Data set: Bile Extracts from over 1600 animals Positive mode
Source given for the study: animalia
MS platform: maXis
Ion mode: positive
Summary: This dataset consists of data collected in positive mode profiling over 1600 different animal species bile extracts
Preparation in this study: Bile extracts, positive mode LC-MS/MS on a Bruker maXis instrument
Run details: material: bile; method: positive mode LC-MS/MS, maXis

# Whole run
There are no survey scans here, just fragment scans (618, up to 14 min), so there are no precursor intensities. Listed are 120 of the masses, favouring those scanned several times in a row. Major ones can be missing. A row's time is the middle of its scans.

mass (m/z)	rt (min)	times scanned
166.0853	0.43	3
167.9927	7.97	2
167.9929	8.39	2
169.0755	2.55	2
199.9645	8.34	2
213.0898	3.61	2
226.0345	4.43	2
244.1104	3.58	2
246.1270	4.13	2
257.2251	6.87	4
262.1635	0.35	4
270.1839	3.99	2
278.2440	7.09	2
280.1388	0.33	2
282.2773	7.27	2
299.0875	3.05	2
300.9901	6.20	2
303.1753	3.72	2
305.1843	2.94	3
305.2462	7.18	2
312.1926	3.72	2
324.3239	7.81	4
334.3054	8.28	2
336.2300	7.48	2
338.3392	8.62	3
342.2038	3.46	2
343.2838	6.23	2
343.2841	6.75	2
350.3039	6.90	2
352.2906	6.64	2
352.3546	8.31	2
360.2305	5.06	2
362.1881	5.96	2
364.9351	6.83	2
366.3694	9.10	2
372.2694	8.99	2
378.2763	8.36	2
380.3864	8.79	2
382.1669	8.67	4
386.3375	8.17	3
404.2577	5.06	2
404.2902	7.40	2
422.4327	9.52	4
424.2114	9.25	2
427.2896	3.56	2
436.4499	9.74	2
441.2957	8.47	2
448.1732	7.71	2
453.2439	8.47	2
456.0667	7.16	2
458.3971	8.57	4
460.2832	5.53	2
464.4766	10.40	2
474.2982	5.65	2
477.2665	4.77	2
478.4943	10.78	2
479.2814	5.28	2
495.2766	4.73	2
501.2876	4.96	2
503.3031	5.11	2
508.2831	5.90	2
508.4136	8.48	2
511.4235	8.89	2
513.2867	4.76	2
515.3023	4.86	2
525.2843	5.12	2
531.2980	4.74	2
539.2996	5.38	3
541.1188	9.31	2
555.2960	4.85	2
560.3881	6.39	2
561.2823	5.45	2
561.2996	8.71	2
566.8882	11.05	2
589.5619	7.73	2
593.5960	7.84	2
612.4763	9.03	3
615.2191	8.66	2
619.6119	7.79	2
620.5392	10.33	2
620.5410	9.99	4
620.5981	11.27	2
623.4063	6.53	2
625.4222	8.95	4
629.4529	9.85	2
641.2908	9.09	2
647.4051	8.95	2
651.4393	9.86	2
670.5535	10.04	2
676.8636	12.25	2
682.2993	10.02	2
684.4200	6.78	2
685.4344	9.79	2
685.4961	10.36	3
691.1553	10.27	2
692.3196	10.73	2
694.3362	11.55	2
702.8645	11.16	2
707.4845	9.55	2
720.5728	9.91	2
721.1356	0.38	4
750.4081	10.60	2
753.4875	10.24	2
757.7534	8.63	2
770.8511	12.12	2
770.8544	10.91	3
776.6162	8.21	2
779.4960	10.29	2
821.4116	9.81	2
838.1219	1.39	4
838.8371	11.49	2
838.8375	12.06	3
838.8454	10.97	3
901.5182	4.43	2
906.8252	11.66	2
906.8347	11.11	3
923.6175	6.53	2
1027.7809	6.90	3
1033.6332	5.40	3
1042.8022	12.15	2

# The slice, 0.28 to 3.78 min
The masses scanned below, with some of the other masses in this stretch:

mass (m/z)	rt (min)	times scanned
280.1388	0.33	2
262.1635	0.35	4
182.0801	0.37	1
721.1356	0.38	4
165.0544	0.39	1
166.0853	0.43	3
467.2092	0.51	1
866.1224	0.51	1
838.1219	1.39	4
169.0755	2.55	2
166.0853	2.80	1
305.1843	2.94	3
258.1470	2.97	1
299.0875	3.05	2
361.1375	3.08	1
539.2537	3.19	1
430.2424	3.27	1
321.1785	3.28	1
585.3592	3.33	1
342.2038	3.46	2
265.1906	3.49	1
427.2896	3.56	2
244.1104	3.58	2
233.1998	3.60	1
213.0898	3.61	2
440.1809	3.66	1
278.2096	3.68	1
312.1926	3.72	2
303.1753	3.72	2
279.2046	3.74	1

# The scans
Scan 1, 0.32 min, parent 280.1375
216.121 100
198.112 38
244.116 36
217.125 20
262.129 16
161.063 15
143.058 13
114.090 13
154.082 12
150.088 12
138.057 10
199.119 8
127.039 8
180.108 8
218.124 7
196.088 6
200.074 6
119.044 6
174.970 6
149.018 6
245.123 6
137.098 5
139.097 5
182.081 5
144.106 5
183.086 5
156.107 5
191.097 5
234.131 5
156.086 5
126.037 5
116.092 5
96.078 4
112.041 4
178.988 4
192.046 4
Ion C11H22NO7+, likely [M+H]+ of C11H21NO7; structure open.
Peak formulas, by exact mass:
- 114.090: C6H12NO+
- 127.039: C6H7O3+
- 182.081: C9H12NO3+
- 183.086: C6H15O6+ (C5H7NO lost)
- 198.112: C10H16NO3+
- 216.121: C10H18NO4+ (CH2O2 + H2O lost)
- 234.131: C10H20NO5+ (CH2O2 lost)
- 244.116: C11H18NO5+ (2 H2O lost)
- 262.129: C11H20NO6+ (H2O lost)
Chance of each structure for C11H21NO7 [M+H]+:
- CC(C)C(NCC(=O)C(O)C(O)C(O)CO)C(=O)O (22%)
- N-(1-Deoxy-1-fructosyl)valine, CC(C)C(NCC1(O)OC(CO)C(O)C1O)C(=O)O (20%)
- N-(1-deoxy-fructopyranos-1-yl)-valine betaine, CC(C)C(NCC1(O)OCC(O)C(O)C1O)C(=O)O (19%)
- CC(C)C(NC(C=O)C(O)C(O)C(O)CO)C(=O)O (8%)
- something else (31%)

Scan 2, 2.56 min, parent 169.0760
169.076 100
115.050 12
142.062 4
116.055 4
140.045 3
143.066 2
The ion is C11H9N2+. This scan alone may not settle the call.

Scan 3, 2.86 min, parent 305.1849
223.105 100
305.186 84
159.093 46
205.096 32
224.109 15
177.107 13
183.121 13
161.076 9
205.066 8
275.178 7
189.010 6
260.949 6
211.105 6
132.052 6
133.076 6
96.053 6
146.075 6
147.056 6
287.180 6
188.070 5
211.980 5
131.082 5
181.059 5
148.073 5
Tentative formulas, best first: C17H25N2O3+ 0.28. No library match.

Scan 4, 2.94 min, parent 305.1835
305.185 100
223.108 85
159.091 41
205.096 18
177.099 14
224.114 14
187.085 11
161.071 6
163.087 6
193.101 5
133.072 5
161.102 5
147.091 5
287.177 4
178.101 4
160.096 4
Tentative formulas, best first: C17H25N2O3+ 0.15. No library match.

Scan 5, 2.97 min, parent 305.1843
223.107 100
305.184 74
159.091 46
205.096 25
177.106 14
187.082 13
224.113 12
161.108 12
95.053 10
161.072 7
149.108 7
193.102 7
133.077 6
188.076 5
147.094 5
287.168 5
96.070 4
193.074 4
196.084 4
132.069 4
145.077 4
Tentative formulas, best first: C17H25N2O3+ 0.42. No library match.

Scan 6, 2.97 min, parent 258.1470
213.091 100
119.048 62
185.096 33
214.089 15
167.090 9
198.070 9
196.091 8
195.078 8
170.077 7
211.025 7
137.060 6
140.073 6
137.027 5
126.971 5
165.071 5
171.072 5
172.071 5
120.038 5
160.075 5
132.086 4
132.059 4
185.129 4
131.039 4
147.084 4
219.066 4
Tentative composition C16H20NO2+.
Peak formulas, by exact mass:
- 119.048: C8H7O+
- 137.060: C8H9O2+
- 160.075: C10H10NO+ (C6H10O lost)
- 185.096: C13H13O+ (C3H7NO lost)
- 213.091: C14H13O2+ (C2H7N lost)

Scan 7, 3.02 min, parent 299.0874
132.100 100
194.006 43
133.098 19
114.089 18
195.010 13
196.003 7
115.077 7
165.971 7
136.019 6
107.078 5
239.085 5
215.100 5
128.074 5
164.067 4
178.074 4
The ion is C15H16NaO5+. Another ion of the same compound would help confirm this.

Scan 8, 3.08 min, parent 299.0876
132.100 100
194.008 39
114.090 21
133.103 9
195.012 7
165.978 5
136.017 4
The ion is C15H16NaO5+. Another ion of the same compound would help confirm this.

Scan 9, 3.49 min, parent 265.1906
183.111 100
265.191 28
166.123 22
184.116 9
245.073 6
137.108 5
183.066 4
Tentative composition C15H25N2O2+.
Peak formulas, by exact mass:
- 137.108: C8H13N2+
- 166.123: C10H16NO+ (C5H9NO lost)
- 183.111: C9H15N2O2+ (C6H10 lost)
- 265.191: precursor

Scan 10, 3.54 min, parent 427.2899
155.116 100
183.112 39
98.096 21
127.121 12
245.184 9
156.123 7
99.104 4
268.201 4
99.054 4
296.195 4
Tentative composition C21H39N4O5+.
Peak formulas, by exact mass:
- 98.096: C6H12N+
- 99.054: C4H7N2O+
- 127.121: C7H15N2+
- 155.116: C8H15N2O+
- 183.112: C9H15N2O2+
- 245.184: C12H25N2O3+
- 268.201: C14H26N3O2+
- 296.195: C15H26N3O3+

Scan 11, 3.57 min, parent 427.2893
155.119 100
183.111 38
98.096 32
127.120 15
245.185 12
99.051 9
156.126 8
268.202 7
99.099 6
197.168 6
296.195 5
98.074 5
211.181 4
Tentative composition C21H39N4O5+.
Peak formulas, by exact mass:
- 98.096: C6H12N+
- 155.119: C8H15N2O+
- 183.111: C9H15N2O2+
- 211.181: C12H23N2O+
- 245.185: C12H25N2O3+
- 268.202: C14H26N3O2+
- 296.195: C15H26N3O3+

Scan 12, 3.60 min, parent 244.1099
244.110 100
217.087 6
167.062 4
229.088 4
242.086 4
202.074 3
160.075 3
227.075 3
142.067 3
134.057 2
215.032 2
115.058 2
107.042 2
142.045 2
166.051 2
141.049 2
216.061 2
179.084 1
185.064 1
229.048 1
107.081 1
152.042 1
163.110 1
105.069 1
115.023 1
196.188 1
Tentative formulas, best first: C10H18N3O2S+ 0.12. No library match.

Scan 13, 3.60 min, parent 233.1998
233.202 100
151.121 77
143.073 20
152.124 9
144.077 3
Tentative formulas, best first: C15H25N2+ 0.20. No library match.

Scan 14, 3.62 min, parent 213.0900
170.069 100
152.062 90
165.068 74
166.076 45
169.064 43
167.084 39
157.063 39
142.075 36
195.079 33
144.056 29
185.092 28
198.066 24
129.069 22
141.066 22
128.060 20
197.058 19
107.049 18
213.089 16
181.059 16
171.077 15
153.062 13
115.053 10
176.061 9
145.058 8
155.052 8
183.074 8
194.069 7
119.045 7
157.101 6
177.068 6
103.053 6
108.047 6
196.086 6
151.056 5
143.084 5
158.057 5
Tentative composition C14H13O2+.
Peak formulas, by exact mass:
- 103.053: C8H7+
- 107.049: C7H7O+
- 115.053: C9H7+ (C5H6O2 lost)
- 129.069: C10H9+ (C4H4O2 lost)
- 143.084: C11H11+ (C3H2O2 lost)
- 157.101: C12H13+ (C2O2 lost)
- 165.068: C13H9+ (CH4O2 lost)
- 167.084: C13H11+ (CH2O2 lost)
- 169.064: C12H9O+ (C2H4O lost)
- 177.068: C14H9+ (2 H2O lost)
- 195.079: C14H11O+ (H2O lost)
- 197.058: C13H9O2+ (CH4 lost)
- 213.089: precursor

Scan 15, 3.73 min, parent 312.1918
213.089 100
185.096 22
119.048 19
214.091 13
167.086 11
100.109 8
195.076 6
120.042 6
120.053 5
Tentative composition C20H26NO2+. This scan alone may not settle the call.
Peak formulas, by exact mass:
- 119.048: C8H7O+
- 167.086: C13H11+
- 185.096: C13H13O+
- 213.089: C14H13O2+ (C6H13N lost)

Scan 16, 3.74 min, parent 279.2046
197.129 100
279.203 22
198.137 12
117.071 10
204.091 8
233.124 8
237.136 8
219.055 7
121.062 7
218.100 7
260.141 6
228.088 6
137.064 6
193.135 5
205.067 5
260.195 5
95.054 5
Tentative formulas, best first: C16H27N2O2+ 0.20. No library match.

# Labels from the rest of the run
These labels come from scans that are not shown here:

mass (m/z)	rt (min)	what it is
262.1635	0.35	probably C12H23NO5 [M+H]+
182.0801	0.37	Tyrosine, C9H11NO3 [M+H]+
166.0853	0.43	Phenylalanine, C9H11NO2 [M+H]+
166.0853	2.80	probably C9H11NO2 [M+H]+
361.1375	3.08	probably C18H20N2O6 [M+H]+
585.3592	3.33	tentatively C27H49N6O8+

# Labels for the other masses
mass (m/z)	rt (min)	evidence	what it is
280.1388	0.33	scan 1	probably C11H21NO7 [M+H]+
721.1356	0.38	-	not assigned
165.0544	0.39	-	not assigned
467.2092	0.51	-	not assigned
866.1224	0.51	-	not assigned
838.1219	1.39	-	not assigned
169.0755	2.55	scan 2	probably C11H9N2+
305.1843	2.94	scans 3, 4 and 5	not assigned
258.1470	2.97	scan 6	tentatively C16H20NO2+
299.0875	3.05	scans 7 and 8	probably C15H16NaO5+
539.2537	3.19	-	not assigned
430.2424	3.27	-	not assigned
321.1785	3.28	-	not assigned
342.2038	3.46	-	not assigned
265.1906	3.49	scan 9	tentatively C15H25N2O2+
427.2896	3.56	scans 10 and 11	tentatively C21H39N4O5+
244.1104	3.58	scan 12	not assigned
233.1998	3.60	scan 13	not assigned
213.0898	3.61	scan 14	tentatively C14H13O2+
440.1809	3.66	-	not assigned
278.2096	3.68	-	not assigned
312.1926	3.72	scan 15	tentatively C20H26NO2+
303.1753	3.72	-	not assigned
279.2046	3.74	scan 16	not assigned